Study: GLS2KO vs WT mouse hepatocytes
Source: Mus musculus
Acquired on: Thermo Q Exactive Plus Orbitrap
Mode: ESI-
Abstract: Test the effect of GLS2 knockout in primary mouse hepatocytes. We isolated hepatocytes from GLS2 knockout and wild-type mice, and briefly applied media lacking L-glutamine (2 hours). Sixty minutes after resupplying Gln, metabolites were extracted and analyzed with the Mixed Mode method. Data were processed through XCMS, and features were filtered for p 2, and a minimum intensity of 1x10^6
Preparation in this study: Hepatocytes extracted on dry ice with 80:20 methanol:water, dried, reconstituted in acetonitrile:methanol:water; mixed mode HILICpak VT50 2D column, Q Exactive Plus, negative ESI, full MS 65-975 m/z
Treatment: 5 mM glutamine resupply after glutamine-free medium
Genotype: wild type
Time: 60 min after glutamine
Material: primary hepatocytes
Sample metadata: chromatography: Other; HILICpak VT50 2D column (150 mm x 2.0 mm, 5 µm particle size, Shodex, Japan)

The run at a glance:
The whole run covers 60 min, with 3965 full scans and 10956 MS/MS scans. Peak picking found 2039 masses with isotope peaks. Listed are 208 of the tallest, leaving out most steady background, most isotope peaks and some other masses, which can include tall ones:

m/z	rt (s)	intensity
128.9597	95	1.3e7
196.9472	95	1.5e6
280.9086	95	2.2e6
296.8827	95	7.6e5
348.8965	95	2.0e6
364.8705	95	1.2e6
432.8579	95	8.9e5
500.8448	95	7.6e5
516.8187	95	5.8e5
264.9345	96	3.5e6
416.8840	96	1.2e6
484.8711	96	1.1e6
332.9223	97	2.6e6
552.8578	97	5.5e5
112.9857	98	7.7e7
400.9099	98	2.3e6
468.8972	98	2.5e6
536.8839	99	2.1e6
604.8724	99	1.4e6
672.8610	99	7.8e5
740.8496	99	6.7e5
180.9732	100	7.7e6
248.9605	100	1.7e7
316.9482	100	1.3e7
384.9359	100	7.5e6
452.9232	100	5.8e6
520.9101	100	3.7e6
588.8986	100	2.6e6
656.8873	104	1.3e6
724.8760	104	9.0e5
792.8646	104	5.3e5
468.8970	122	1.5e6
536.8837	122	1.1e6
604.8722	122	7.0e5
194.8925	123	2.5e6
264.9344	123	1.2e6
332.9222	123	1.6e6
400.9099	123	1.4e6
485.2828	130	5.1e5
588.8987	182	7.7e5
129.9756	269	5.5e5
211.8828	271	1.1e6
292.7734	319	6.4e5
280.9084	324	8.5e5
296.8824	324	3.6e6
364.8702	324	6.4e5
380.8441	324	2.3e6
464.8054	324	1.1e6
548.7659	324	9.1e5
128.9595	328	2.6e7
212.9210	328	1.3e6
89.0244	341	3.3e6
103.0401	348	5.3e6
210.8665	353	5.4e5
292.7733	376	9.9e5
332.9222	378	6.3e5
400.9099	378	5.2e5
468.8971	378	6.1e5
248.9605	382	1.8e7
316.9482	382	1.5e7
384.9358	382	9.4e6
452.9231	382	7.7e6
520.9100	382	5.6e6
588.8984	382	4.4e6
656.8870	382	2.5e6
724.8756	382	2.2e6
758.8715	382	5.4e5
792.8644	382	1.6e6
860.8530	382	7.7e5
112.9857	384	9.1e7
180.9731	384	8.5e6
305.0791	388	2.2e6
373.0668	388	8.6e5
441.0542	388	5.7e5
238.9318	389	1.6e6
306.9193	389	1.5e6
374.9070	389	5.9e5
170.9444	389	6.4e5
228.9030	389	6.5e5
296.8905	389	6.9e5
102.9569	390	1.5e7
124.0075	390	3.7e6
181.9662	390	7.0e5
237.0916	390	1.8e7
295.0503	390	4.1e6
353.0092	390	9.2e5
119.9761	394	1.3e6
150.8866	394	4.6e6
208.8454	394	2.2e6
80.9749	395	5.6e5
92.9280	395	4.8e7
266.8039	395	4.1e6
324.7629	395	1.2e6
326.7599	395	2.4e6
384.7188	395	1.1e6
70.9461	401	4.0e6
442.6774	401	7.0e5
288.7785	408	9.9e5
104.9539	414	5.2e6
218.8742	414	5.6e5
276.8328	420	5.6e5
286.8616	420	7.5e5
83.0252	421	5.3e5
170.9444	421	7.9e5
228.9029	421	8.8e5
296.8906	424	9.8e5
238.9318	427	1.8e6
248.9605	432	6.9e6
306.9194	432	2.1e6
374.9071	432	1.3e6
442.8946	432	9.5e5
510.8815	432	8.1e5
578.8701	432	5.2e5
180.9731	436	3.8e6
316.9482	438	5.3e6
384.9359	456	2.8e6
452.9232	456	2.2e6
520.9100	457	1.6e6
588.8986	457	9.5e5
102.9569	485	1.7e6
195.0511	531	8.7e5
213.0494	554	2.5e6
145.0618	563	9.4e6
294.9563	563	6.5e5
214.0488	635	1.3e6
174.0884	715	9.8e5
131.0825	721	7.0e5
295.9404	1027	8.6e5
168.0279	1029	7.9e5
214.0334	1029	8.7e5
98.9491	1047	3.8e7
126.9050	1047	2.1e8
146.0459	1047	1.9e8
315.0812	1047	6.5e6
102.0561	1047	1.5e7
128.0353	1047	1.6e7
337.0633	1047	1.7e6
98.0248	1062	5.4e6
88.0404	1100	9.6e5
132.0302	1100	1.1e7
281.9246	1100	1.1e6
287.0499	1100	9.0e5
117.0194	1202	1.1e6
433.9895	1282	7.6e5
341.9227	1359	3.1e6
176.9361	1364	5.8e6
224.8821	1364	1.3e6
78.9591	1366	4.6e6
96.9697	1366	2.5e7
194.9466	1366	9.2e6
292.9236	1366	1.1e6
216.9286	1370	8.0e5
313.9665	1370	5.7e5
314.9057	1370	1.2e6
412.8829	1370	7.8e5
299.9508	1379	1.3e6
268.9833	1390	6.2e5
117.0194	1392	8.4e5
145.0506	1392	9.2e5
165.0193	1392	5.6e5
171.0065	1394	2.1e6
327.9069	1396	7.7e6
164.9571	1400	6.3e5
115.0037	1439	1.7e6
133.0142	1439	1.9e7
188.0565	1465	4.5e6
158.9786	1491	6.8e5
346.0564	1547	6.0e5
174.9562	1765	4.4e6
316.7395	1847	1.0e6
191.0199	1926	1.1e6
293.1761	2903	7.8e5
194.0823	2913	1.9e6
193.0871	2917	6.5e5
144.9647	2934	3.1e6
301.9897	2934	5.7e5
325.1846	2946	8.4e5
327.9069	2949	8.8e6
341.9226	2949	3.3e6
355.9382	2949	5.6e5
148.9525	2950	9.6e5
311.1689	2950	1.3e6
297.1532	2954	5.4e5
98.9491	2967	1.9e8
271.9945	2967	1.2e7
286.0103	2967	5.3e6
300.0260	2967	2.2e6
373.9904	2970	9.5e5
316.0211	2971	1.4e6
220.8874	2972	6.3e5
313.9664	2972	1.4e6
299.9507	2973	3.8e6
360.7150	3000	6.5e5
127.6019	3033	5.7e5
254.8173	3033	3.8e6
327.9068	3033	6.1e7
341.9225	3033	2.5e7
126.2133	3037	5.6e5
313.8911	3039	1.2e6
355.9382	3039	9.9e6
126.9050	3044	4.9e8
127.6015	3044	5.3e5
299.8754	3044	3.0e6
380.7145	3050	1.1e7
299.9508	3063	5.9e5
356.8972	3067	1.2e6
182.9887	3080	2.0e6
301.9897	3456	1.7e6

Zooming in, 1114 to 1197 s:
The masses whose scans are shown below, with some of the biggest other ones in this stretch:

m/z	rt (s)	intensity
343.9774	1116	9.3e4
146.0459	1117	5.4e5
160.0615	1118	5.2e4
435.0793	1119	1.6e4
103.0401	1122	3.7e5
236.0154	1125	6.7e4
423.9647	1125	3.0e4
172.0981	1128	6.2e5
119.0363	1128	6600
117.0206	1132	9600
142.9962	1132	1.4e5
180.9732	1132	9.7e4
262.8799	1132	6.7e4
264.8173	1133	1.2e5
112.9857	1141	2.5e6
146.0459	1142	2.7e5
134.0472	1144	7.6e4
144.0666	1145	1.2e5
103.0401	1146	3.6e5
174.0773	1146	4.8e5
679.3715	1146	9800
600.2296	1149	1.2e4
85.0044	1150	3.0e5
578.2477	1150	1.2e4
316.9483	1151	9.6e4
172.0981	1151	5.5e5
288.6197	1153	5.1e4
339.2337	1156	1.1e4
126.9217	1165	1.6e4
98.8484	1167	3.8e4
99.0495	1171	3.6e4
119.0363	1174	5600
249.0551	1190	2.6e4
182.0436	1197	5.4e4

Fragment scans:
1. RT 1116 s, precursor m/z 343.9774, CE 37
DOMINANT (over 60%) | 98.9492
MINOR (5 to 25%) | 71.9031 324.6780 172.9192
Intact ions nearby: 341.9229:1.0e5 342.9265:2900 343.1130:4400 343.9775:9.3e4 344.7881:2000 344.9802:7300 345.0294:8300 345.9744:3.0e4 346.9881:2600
Likely inorganic or metal-containing ion.

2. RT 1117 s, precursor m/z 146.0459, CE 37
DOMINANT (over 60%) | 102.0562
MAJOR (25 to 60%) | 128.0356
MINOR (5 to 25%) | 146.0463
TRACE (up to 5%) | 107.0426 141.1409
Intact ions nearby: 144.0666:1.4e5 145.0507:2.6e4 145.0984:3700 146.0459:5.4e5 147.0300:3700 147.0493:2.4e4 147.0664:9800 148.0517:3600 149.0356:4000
Ion C5H8NO4-, likely [M-H]- of C5H9NO4; structure open.
Structure candidates for C5H9NO4 [M-H]-, most likely first:
- glutamic acid, NC(CCC(=O)O)C(=O)O, p=21%
- threo-beta-Methylaspartic acid, CC(C(=O)O)C(N)C(=O)O, p=4%
- 3-Aminopentanedioic acid, NC(CC(=O)O)CC(=O)O, p=4%
- not listed, p=71%
Fragment ions:
- 102.0562 = C4H8NO2-
- 128.0356 = C5H6NO3-
- 146.0463 = precursor

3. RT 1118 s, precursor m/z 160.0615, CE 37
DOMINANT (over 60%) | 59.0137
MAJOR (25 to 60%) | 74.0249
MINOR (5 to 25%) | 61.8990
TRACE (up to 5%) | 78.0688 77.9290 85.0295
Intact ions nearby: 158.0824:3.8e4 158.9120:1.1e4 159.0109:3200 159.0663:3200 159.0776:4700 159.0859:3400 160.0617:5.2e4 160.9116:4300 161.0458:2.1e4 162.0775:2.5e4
Composition C6H10NO4-; not identified further.
Fragment ions:
- 59.0137 = C2H3O2-
- 74.0249 = C2H4NO2-
- 85.0295 = C4H5O2-

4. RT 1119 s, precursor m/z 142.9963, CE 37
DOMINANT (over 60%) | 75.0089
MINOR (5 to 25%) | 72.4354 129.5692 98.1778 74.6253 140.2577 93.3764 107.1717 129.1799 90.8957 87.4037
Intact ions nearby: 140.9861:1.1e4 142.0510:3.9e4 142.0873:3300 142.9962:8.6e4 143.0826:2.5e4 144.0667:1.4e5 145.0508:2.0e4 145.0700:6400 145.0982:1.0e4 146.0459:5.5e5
Ion formula probably C3H4NaO5-. Another ion of the same compound would help confirm this. Some main peaks are unassigned, so the spectrum may be mixed.

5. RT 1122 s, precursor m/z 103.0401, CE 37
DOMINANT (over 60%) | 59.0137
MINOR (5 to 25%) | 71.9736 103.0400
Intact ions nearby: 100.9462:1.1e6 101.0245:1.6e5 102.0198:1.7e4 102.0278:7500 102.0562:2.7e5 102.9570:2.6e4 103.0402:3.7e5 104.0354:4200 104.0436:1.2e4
Composition C4H7O3-; not identified further.
Fragment ions:
- 59.0137 = C2H3O2-
- 103.0400 = precursor

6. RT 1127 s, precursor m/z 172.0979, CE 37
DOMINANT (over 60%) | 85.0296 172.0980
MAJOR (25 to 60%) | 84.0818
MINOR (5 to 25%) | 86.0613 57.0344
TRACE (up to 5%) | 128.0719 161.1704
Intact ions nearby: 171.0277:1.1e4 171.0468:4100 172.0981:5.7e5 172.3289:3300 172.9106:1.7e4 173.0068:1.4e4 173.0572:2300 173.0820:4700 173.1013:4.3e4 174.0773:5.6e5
Ion C8H14NO3-, likely [M-H]- of C8H15NO3; structure open.
Structure candidates for C8H15NO3 [M-H]-, most likely first:
- CC(C)(C(=O)O)N1CCOCC1, p=33%
- not listed, p=67%
Fragment ions:
- 57.0344 = C3H5O-
- 84.0818 = C5H10N-
- 85.0296 = C4H5O2-
- 86.0613 = C4H8NO-
- 172.0980 = precursor

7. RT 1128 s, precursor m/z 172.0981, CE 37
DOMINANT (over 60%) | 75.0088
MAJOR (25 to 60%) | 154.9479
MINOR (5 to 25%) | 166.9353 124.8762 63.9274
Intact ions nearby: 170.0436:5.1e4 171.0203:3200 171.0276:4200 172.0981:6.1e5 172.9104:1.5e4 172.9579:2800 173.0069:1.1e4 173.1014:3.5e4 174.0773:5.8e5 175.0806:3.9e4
Ion C8H14NO3-, likely [M-H]- of C8H15NO3; structure open.
Fragment ions:
- 75.0088 = C2H3O3-

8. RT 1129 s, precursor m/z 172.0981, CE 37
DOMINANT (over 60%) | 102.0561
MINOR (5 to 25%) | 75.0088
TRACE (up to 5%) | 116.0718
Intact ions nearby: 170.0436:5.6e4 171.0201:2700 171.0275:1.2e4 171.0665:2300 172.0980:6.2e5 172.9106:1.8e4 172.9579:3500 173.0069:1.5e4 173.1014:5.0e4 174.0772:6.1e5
Ion C8H14NO3-, likely [M-H]- of C8H15NO3; structure open. Likely class: Carboxylic acids and derivatives.
Fragment ions:
- 75.0088 = C2H3O3-
- 102.0561 = C4H8NO2-

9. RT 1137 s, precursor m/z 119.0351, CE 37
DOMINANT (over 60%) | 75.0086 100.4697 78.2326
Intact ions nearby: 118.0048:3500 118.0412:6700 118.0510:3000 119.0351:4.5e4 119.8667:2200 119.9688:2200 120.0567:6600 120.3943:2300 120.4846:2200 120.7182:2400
Composition C4H7O4-; not identified further. A better scan would help confirm this. Some main peaks are unassigned, so the spectrum may be mixed.

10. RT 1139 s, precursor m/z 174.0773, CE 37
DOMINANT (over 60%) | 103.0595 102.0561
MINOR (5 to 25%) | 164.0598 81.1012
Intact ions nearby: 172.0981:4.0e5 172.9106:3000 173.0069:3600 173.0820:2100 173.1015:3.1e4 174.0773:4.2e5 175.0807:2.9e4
Ion C7H12NO4-, likely [M-H]- of C7H13NO4; structure open. Some main peaks are unassigned, so the spectrum may be mixed.

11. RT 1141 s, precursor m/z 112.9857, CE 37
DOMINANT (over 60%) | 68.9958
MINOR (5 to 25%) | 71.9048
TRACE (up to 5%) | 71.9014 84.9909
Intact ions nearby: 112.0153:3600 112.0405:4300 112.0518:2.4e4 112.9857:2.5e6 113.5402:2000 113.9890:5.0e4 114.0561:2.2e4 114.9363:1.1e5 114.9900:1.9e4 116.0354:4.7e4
Composition C2F3O2-; not identified further. Possibly formed in the source.
Fragment ions:
- 68.9958 = CF3-
- 84.9909 = CF3O-

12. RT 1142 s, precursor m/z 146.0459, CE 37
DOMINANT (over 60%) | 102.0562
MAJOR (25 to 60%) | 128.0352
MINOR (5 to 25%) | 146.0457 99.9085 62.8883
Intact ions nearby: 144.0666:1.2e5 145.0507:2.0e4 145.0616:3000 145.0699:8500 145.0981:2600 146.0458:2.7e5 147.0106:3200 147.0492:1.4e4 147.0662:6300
Ion C5H8NO4-, likely [M-H]- of C5H9NO4; structure open.
Structure candidates for C5H9NO4 [M-H]-, most likely first:
- glutamic acid, NC(CCC(=O)O)C(=O)O, p=16%
- threo-beta-Methylaspartic acid, CC(C(=O)O)C(N)C(=O)O, p=6%
- not listed, p=78%
Fragment ions:
- 102.0562 = C4H8NO2-
- 128.0352 = C5H6NO3-
- 146.0457 = precursor

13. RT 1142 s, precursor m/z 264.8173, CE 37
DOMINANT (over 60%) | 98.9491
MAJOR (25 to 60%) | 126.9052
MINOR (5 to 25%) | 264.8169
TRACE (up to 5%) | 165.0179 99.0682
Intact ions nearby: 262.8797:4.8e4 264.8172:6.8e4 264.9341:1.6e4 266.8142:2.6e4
Likely inorganic or metal-containing ion.

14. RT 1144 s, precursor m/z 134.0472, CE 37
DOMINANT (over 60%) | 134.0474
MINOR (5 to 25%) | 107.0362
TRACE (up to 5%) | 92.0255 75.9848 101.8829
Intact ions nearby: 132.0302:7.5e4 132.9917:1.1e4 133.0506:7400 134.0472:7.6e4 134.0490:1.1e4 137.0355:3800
Composition C5H4N5-; not identified further.
Fragment ions:
- 92.0255 = C4H2N3-
- 107.0362 = C4H3N4-
- 134.0474 = precursor

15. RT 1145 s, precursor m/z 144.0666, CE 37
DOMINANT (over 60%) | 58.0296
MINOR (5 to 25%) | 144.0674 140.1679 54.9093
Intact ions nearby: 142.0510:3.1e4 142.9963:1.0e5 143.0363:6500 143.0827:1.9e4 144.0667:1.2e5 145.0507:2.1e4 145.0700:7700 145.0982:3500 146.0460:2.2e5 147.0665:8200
Ion C6H10NO3-, likely [M-H]- of C6H11NO3; structure open.
Structure candidates for C6H11NO3 [M-H]-, most likely first:
- 4-acetamidobutanoate, CC(=O)NCCCC(=O)O, p=30%
- not listed, p=70%
Fragment ions:
- 58.0296 = C2H4NO-
- 144.0674 = precursor

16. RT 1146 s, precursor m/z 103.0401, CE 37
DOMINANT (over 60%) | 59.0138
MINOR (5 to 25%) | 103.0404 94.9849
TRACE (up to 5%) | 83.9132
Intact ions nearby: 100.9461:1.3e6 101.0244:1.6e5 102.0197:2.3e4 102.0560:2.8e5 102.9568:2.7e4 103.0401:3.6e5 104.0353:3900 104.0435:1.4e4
Composition C4H7O3-; not identified further.
Fragment ions:
- 59.0138 = C2H3O2-
- 103.0404 = precursor

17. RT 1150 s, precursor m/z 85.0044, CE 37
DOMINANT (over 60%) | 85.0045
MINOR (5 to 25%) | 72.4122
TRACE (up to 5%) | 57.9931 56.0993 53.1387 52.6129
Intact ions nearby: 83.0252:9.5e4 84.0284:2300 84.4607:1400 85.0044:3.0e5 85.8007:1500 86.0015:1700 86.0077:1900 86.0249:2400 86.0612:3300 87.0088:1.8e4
Composition C2HN2O2-; not identified further. A better scan would help confirm this.

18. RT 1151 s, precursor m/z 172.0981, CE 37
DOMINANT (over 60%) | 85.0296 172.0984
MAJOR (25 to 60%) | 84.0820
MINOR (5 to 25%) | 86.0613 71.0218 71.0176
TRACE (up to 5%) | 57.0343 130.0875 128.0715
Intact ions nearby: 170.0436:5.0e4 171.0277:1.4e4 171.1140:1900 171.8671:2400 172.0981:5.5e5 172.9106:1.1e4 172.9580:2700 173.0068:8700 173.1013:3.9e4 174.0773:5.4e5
Ion C8H14NO3-, likely [M-H]- of C8H15NO3; structure open.
Structure candidates for C8H15NO3 [M-H]-, most likely first:
- CC(C)(C(=O)O)N1CCOCC1, p=32%
- not listed, p=68%
Fragment ions:
- 57.0343 = C3H5O-
- 84.0820 = C5H10N-
- 85.0296 = C4H5O2-
- 86.0613 = C4H8NO-
- 128.0715 = C6H10NO2-
- 130.0875 = C6H12NO2-
- 172.0984 = precursor

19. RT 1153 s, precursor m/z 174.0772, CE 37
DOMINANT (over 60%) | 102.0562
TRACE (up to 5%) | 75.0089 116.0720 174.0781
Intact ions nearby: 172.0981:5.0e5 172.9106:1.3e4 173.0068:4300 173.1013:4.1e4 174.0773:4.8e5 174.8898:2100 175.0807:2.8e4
Ion C7H12NO4-, likely [M-H]- of C7H13NO4; structure open. Likely class: Carboxylic acids and derivatives.
Fragment ions:
- 75.0089 = C2H3O3-
- 102.0562 = C4H8NO2-
- 174.0781 = precursor

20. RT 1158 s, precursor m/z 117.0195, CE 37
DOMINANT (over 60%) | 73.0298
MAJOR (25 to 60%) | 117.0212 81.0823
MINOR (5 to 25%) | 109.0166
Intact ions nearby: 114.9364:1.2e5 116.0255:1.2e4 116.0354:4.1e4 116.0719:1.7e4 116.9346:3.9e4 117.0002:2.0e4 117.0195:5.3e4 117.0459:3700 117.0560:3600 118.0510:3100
Ion C4H5O4-, likely [M-H]- of C4H6O4; structure open.
Structure candidates for C4H6O4 [M-H]-, most likely first:
- Succinic acid, O=C(O)CCC(=O)O, p=36%
- CC(O)C(=O)C(=O)O, p=6%
- Methylmalonic acid, CC(C(=O)O)C(=O)O, p=5%
- not listed, p=53%
Fragment ions:
- 73.0298 = C3H5O2-

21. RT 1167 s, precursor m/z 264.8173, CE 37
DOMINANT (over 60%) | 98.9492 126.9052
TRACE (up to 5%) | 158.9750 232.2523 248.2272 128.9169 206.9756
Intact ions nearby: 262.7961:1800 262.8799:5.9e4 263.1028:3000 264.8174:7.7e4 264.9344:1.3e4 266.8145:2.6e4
Likely inorganic or metal-containing ion.

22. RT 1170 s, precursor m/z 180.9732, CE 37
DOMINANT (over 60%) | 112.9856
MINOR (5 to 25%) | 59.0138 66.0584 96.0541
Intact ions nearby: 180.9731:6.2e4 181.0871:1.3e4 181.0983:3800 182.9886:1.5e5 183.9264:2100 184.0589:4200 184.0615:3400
Ion C3HF3NaO4-, likely [M-H+HCOONa]- of C2HF3O2; structure open. Another ion of the same compound would help confirm this.
Fragment ions:
- 112.9856 = C2F3O2-

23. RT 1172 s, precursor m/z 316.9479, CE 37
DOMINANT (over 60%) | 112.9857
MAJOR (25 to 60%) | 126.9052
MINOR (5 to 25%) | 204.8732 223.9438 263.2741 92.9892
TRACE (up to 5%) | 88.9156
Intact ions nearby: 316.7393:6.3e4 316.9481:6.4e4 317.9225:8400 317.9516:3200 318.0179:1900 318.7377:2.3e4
Likely inorganic or metal-containing ion.

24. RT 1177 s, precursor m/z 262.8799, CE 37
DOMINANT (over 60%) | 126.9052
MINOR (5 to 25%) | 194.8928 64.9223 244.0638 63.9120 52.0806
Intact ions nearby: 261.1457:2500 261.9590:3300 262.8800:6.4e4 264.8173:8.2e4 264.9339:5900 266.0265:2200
Likely inorganic or metal-containing ion.

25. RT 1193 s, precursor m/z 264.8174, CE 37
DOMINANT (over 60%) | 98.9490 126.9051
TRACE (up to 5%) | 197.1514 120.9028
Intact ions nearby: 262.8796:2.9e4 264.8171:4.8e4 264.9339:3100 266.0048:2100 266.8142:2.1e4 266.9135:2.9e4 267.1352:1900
Likely inorganic or metal-containing ion.

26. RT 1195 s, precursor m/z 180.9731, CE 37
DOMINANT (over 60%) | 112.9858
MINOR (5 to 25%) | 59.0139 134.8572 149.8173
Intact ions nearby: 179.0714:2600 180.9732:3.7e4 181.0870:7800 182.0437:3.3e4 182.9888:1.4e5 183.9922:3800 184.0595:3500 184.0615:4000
Likely inorganic or metal-containing ion.

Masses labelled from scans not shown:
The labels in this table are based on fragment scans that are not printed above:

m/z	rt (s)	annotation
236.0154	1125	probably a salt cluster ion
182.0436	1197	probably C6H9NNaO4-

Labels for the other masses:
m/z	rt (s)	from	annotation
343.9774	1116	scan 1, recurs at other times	probably an inorganic or metal-containing ion (perhaps background, or a peak's tail)
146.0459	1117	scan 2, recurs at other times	probably C5H9NO4 [M-H]- (perhaps background, or a peak's tail)
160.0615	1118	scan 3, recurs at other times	C6H10NO4- (perhaps background, or a peak's tail)
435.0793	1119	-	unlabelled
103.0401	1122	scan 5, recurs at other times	C4H7O3- (perhaps background, or a peak's tail)
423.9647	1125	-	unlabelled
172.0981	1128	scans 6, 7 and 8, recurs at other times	probably C8H15NO3 [M-H]- (perhaps background, or a peak's tail)
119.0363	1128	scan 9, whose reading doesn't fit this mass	unlabelled
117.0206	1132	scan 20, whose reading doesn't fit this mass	unlabelled
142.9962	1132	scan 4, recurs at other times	tentatively C3H4NaO5- (the spectrum may be mixed) (perhaps background, or a peak's tail)
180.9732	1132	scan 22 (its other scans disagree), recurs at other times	probably C2HF3O2 [M-H+HCOONa]- (perhaps background, or a peak's tail)
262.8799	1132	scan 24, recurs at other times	probably an inorganic or metal-containing ion (perhaps background, or a peak's tail)
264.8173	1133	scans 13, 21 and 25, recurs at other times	probably an inorganic or metal-containing ion (perhaps background, or a peak's tail)
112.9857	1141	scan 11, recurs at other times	C2F3O2- (perhaps background, or a peak's tail)
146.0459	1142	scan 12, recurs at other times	probably C5H9NO4 [M-H]- (perhaps background, or a peak's tail)
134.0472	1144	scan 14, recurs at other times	C5H4N5- (perhaps background, or a peak's tail)
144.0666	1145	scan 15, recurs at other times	probably C6H11NO3 [M-H]- (perhaps background, or a peak's tail)
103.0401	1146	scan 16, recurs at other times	C4H7O3- (perhaps background, or a peak's tail)
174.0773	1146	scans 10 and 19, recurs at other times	probably C7H13NO4 [M-H]- (the spectrum may be mixed) (perhaps background, or a peak's tail)
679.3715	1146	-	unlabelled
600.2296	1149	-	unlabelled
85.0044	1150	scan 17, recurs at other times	probably C2HN2O2- (perhaps background, or a peak's tail)
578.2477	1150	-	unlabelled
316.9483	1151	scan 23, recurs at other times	probably an inorganic or metal-containing ion (perhaps background, or a peak's tail)
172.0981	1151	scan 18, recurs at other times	probably C8H15NO3 [M-H]- (perhaps background, or a peak's tail)
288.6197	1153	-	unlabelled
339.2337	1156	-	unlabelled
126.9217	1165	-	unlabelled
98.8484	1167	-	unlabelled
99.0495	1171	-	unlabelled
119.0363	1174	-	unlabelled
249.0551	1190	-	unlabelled